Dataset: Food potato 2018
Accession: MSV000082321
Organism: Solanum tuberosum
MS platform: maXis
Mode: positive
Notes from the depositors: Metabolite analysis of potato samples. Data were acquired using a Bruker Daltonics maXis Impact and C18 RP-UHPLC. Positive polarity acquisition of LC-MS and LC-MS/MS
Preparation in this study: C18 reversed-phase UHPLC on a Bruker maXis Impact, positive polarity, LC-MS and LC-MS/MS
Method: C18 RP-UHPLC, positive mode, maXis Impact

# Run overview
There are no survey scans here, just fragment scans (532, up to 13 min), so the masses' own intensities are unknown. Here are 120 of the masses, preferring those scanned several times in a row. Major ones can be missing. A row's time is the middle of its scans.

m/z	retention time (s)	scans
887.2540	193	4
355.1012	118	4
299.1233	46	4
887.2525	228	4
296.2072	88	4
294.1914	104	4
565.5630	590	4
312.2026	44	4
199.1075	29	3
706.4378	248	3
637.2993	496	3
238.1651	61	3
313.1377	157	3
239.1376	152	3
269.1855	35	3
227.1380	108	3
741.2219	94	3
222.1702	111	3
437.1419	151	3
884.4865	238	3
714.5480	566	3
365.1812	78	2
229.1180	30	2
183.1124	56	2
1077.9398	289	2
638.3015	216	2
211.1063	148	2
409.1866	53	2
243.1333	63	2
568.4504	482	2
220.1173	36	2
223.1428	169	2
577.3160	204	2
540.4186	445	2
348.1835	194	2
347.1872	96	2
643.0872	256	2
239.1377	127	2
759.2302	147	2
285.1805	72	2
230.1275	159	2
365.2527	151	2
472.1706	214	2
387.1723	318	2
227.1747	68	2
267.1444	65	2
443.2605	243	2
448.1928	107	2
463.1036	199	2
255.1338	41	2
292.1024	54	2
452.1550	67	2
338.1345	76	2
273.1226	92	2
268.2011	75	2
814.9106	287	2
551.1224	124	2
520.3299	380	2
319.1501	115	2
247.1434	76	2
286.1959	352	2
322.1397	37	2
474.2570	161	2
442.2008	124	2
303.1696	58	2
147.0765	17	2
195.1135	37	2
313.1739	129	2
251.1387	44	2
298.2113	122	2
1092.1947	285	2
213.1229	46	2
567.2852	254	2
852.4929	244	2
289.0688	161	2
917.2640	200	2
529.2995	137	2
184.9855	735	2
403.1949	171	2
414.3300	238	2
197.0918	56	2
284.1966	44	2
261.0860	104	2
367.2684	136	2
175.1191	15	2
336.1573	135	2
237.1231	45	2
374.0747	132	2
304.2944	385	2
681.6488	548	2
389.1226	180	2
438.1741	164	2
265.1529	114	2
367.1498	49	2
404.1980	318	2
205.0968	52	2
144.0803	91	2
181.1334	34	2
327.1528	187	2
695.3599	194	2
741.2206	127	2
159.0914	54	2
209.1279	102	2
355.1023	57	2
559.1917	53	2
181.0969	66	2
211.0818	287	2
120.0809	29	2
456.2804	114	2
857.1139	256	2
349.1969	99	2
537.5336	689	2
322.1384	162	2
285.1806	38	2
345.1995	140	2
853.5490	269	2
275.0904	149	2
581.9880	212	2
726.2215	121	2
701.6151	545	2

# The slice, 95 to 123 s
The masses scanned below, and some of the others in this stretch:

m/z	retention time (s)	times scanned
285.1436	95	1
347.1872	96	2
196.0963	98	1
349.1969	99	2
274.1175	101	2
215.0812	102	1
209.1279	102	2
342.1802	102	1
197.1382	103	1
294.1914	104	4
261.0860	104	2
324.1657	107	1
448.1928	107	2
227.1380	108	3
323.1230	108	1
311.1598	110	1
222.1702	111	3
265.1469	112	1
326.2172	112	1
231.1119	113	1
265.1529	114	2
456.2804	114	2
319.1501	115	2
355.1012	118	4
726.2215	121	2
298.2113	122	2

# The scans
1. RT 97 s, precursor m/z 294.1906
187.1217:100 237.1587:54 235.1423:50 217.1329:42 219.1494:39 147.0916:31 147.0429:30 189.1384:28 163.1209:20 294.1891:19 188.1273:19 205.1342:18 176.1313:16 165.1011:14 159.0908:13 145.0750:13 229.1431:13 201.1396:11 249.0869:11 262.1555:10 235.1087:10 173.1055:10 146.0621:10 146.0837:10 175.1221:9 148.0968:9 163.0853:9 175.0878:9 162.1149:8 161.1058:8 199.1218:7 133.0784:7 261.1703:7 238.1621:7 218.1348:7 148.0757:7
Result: Likely formula C14H23N5O2 ([M+H]+, ion C14H24N5O2+). This scan alone may not settle the call.
Fragment ions:
- 145.0750 C9H9N2+
- 147.0429 C9H7O2+
- 147.0916 C9H11N2+
- 148.0757 C9H10NO+
- 159.0908 C10H11N2+
- 165.1011 C9H13N2O+
- 175.0878 C10H11N2O+
- 175.1221 C11H15N2+
- 187.1217 C12H15N2+
- 189.1384 C12H17N2+
- 199.1218 C13H15N2+
- 201.1396 C13H17N2+ (loss of CH7N3O2)
- 205.1342 C12H17N2O+ (loss of C2H7N3O)
- 217.1329 C13H17N2O+ (loss of CH7N3O)
- 219.1494 C13H19N2O+ (loss of CH5N3O)
- 229.1431 C13H17N4+
- 237.1587 C13H21N2O2+ (loss of CH3N3)
- 294.1891 precursor

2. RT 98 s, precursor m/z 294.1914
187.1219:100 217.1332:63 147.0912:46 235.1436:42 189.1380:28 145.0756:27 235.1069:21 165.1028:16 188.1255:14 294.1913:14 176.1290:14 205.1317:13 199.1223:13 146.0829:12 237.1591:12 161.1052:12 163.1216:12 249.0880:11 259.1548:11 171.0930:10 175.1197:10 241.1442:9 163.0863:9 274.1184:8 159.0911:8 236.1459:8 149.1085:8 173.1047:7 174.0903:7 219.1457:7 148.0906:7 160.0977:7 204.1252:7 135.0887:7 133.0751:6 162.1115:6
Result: Likely formula C14H23N5O2 ([M+H]+, ion C14H24N5O2+). This scan alone may not settle the call.
Fragment ions:
- 133.0751 C8H9N2+
- 145.0756 C9H9N2+
- 147.0912 C9H11N2+
- 149.1085 C9H13N2+
- 159.0911 C10H11N2+
- 163.0863 C9H11N2O+
- 163.1216 C10H15N2+
- 165.1028 C9H13N2O+
- 174.0903 C11H12NO+
- 175.1197 C6H15N4O2+
- 187.1219 C12H15N2+
- 189.1380 C12H17N2+
- 199.1223 C13H15N2+
- 204.1252 C10H14N5+ (loss of C4H10O2)
- 217.1332 C13H17N2O+ (loss of CH7N3O)
- 235.1436 C13H19N2O2+ (loss of CH5N3)
- 237.1591 C13H21N2O2+ (loss of CH3N3)
- 241.1442 C14H17N4+ (loss of 2 H2O + NH3)
- 259.1548 C14H19N4O+ (loss of H2O + NH3)
- 294.1913 precursor

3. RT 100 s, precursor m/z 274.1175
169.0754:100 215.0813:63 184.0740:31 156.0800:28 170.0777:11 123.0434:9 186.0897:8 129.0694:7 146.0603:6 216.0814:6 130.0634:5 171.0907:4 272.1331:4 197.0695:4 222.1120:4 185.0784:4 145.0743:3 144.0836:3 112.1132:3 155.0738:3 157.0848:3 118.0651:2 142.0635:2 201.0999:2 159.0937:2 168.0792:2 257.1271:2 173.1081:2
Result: Ranked ion formulas (unconfirmed): C14H16N3O3+ 0.72. If right, neutral C14H15N3O3, [M+H]+. Assuming C14H16N3O3+: peaks explained: 215.0813 C12H11N2O2+, 197.0695 C12H9N2O+, 186.0897 C12H12NO+, 171.0907 C11H11N2+, 169.0754 C11H9N2+, 156.0800 C11H10N+, 146.0603 C9H8NO+, 129.0694 C10H9+, 123.0434 C7H7O2+.

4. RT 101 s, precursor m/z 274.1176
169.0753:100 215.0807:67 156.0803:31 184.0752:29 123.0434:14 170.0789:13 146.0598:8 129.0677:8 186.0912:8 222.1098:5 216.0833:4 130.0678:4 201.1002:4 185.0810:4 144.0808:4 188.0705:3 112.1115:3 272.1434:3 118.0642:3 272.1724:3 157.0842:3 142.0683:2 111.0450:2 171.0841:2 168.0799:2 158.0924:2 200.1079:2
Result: Likely formula C14H15N3O3 ([M+H]+, ion C14H16N3O3+).
Fragment ions:
- 123.0434 C7H7O2+
- 146.0598 C9H8NO+
- 156.0803 C11H10N+
- 169.0753 C11H9N2+
- 184.0752 C12H10NO+ (loss of C2H6N2O2)
- 186.0912 C12H12NO+ (loss of C2H4N2O2)
- 215.0807 C12H11N2O2+ (loss of C2H5NO)
Structure candidates for C14H15N3O3 [M+H]+, most likely first:
- NC(=O)CC1NC(C(=O)O)Cc2c1[nH]c1ccccc21 (in silico) 0.20
- something else 0.80

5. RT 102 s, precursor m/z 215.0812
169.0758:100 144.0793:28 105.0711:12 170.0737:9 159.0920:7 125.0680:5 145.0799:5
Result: Ion formula C12H11N2O2+; adduct and structure open.
Fragment ions:
- 105.0711 C8H9+
- 159.0920 C10H11N2+ (loss of C2O2)
- 169.0758 C11H9N2+ (loss of CH2O2)

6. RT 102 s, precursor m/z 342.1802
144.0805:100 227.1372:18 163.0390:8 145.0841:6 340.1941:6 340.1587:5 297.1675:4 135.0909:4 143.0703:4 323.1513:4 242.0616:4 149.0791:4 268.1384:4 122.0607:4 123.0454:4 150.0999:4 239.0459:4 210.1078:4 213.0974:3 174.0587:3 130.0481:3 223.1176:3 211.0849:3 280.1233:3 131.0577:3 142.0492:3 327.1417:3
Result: Best ion formula, uncertain: C19H24N3O3+.
Fragment ions:
- 135.0909 C8H11N2+
- 143.0703 C7H11O3+
- 144.0805 C10H10N+
- 163.0390 C9H7O3+
- 227.1372 C11H19N2O3+

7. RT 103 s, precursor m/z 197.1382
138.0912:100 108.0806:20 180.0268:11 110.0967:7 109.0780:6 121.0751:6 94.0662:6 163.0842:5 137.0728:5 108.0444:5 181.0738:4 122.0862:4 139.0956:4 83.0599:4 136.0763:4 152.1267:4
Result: Best ion formula, uncertain: C9H17N4O+. Class: Carboxylic acids and derivatives.
Fragment ions:
- 94.0662 C6H8N+
- 108.0444 C6H6NO+ (loss of C3H11N3)
- 108.0806 C7H10N+ (loss of C2H7N3O)
- 110.0967 C7H12N+ (loss of C2H5N3O)
- 121.0751 C7H9N2+ (loss of C2H8N2O)
- 138.0912 C8H12NO+ (loss of CH5N3)
Structure candidates for C9H16N4O [M+H]+, most likely first:
- CC1C=CC(C)N1CC(=O)N=C(N)N 0.36
- something else 0.64

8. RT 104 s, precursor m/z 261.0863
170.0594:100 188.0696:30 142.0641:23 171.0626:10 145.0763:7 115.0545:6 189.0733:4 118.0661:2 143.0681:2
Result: Tentatively O=C(O)C1Cc2c([nH]c3ccccc23)C(C(=O)O)N1 (C13H12N2O4, [M+H]+).
Fragment ions:
- 115.0545 C9H7+
- 142.0641 C10H8N+
- 145.0763 C9H9N2+
- 170.0594 C11H8NO+ (loss of C2H5NO3)
- 188.0696 C11H10NO2+ (loss of C2H3NO2)
Structure candidates for C13H12N2O4 [M+H]+, most likely first:
- O=C(O)C1Cc2c([nH]c3ccccc23)C(C(=O)O)N1 0.59
- something else 0.41

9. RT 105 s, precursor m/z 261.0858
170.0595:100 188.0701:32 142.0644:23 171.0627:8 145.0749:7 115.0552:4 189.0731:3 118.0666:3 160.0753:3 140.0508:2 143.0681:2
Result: Tentatively O=C(O)C1Cc2c([nH]c3ccccc23)C(C(=O)O)N1 (C13H12N2O4, [M+H]+).
Fragment ions:
- 142.0644 C10H8N+
- 145.0749 C9H9N2+
- 170.0595 C11H8NO+ (loss of C2H5NO3)
- 188.0701 C11H10NO2+ (loss of C2H3NO2)
Structure candidates for C13H12N2O4 [M+H]+, most likely first:
- O=C(O)C1Cc2c([nH]c3ccccc23)C(C(=O)O)N1 0.59
- something else 0.41

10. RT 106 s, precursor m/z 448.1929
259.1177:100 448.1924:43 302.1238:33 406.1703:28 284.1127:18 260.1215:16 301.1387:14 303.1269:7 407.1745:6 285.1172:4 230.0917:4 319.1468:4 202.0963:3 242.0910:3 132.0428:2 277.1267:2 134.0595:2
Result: Tentatively NC1=NC2NCC(CNc3ccc(C(=O)NC(CCC(=O)O)C(=O)O)cc3)NC2C(=O)N1 (C19H25N7O6, [M+H]+). Class: Carboxylic acids and derivatives.
Fragment ions:
- 230.0917 C12H12N3O2+
- 302.1238 C14H16N5O3+
- 406.1703 C18H24N5O6+ (loss of CH2N2)
- 448.1924 precursor
Structure candidates for C19H25N7O6 [M+H]+, most likely first:
- NC1=NC2NCC(CNc3ccc(C(=O)NC(CCC(=O)O)C(=O)O)cc3)NC2C(=O)N1 0.58
- something else 0.42

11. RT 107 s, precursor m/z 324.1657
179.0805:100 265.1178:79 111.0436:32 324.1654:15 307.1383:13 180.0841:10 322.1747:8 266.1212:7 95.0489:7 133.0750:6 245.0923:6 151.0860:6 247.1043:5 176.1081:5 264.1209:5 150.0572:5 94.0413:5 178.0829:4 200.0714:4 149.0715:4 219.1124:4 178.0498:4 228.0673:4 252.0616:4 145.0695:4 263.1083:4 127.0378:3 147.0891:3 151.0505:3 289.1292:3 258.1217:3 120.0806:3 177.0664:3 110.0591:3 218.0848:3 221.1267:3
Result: Losses from the precursor: NH3 to 307.1383.

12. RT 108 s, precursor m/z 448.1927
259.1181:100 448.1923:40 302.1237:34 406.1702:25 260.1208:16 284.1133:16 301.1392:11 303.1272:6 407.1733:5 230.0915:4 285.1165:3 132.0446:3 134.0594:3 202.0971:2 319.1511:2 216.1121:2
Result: Tentatively NC1=NC2NCC(CNc3ccc(C(=O)NC(CCC(=O)O)C(=O)O)cc3)NC2C(=O)N1 (C19H25N7O6, [M+H]+). Class: Carboxylic acids and derivatives.
Fragment ions:
- 302.1237 C14H16N5O3+
- 406.1702 C18H24N5O6+ (loss of CH2N2)
- 448.1923 precursor
Structure candidates for C19H25N7O6 [M+H]+, most likely first:
- NC1=NC2NCC(CNc3ccc(C(=O)NC(CCC(=O)O)C(=O)O)cc3)NC2C(=O)N1 0.59
- something else 0.41

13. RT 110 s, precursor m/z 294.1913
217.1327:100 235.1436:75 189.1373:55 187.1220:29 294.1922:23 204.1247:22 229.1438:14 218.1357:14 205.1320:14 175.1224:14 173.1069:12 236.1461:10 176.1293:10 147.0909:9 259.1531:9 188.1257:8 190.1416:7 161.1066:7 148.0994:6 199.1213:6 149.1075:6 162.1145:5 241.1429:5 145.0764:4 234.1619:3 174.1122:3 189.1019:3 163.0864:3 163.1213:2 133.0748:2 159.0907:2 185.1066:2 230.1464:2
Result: Likely formula C14H23N5O2 ([M+H]+, ion C14H24N5O2+). This scan alone may not settle the call.
Fragment ions:
- 145.0764 C9H9N2+
- 147.0909 C9H11N2+
- 149.1075 C9H13N2+
- 161.1066 C10H13N2+
- 173.1069 C11H13N2+
- 175.1224 C11H15N2+
- 187.1220 C12H15N2+
- 189.1373 C12H17N2+
- 199.1213 C13H15N2+
- 204.1247 C10H14N5+ (loss of C4H10O2)
- 217.1327 C13H17N2O+ (loss of CH7N3O)
- 229.1438 C13H17N4+
- 235.1436 C13H19N2O2+ (loss of CH5N3)
- 241.1429 C14H17N4+ (loss of 2 H2O + NH3)
- 259.1531 C14H19N4O+ (loss of H2O + NH3)
- 294.1922 precursor

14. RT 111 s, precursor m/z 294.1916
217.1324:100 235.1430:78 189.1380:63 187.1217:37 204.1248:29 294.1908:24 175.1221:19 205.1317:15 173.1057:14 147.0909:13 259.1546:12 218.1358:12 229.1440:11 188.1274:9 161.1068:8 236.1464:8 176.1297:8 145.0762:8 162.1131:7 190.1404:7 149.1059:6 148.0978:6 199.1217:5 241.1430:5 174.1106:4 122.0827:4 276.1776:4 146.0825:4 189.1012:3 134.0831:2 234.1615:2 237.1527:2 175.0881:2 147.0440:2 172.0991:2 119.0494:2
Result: Likely formula C14H23N5O2 ([M+H]+, ion C14H24N5O2+). This scan alone may not settle the call.
Fragment ions:
- 145.0762 C9H9N2+
- 147.0909 C9H11N2+
- 149.1059 C9H13N2+
- 161.1068 C10H13N2+
- 173.1057 C11H13N2+
- 175.1221 C11H15N2+
- 187.1217 C12H15N2+
- 189.1380 C12H17N2+
- 199.1217 C13H15N2+
- 204.1248 C10H14N5+ (loss of C4H10O2)
- 217.1324 C13H17N2O+ (loss of CH7N3O)
- 229.1440 C13H17N4+
- 235.1430 C13H19N2O2+ (loss of CH5N3)
- 241.1430 C14H17N4+ (loss of 2 H2O + NH3)
- 259.1546 C14H19N4O+ (loss of H2O + NH3)
- 294.1908 precursor

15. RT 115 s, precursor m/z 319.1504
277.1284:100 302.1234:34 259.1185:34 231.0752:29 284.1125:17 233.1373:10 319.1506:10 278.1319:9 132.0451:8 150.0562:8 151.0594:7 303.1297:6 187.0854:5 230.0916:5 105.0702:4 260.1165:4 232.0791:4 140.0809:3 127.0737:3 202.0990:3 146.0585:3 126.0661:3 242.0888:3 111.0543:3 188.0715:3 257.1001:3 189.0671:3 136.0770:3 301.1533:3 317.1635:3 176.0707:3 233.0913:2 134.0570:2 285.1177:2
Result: Best ion formula, uncertain: C14H19N6O3+. This scan alone may not settle the call.
Fragment ions:
- 105.0702 C8H9+
- 132.0451 C8H6NO+
- 187.0854 C11H11N2O+
- 230.0916 C12H12N3O2+ (loss of C2H7N3O)
- 231.0752 C12H11N2O3+ (loss of C2H8N4)
- 259.1185 C13H15N4O2+ (loss of CH4N2O)
- 277.1284 C13H17N4O3+ (loss of CH2N2)
- 284.1125 C14H14N5O2+ (loss of H2O + NH3)
- 302.1234 C14H16N5O3+ (loss of NH3)
- 319.1506 precursor

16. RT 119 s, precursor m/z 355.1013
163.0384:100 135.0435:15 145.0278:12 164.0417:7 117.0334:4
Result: C16H18O9, seen as [M+H]+. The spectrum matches Chlorogenic Acid, O=C(C=Cc1ccc(O)c(O)c1)OC1CC(O)(C(=O)O)CC(O)C1O (MSI level 2). The spectrum does not separate it from Cryptochlorogenic acid (O=C(C=Cc1ccc(O)c(O)c1)OC1C(O)CC(O)(C(=O)O)CC1O).
Fragment ions:
- 117.0334 C8H5O+
- 135.0435 C8H7O2+
- 145.0278 C9H5O2+
- 163.0384 C9H7O3+

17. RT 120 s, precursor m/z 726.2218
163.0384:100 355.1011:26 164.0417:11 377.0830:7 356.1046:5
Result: Appears at about the same time as scan 16, and together they fit one molecule, C16H18O9, as [M+H]+ there and [2M+NH4]+ here. [2M+NH4]+ of C16H18O9; a weak lead is Chlorogenic Acid, O=C(C=Cc1ccc(O)c(O)c1)OC1CC(O)(C(=O)O)CC(O)C1O or something close to it. This ion alone may not settle the call.
Fragment ions:
- 163.0384 C9H7O3+
- 355.1011 C16H19O9+

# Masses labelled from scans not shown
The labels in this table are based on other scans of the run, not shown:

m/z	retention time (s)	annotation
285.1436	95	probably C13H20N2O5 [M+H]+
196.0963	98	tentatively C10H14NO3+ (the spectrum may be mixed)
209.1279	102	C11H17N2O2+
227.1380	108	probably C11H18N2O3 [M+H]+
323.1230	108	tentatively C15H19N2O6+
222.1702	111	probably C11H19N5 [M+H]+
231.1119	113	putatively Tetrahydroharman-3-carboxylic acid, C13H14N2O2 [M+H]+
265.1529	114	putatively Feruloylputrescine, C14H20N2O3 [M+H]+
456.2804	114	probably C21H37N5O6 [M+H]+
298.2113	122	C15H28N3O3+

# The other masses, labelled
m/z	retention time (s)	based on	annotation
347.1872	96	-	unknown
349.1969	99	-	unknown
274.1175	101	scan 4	probably C14H15N3O3 [M+H]+
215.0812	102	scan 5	C12H11N2O2+
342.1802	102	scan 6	tentatively C19H24N3O3+
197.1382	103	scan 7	tentatively C9H17N4O+
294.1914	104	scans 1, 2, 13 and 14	probably C14H23N5O2 [M+H]+
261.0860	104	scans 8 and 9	tentatively O=C(O)C1Cc2c([nH]c3ccccc23)C(C(=O)O)N1, C13H12N2O4 [M+H]+
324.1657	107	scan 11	unknown
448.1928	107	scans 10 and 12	tentatively NC1=NC2NCC(CNc3ccc(C(=O)NC(CCC(=O)O)C(=O)O)cc3)NC2C(=O)N1, C19H25N7O6 [M+H]+
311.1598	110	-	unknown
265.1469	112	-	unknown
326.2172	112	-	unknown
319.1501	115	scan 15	tentatively C14H19N6O3+
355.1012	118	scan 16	putatively Chlorogenic Acid or an isomer, C16H18O9 [M+H]+
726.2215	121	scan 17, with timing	probably [2M+NH4]+ of the molecule that gives 355.1012 (putatively Chlorogenic Acid or an isomer)

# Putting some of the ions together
- At 118 s, 2 masses probably come from one molecule, putatively Chlorogenic Acid or an isomer (C16H18O9): 355.1012 [M+H]+ and 726.2215 [2M+NH4]+.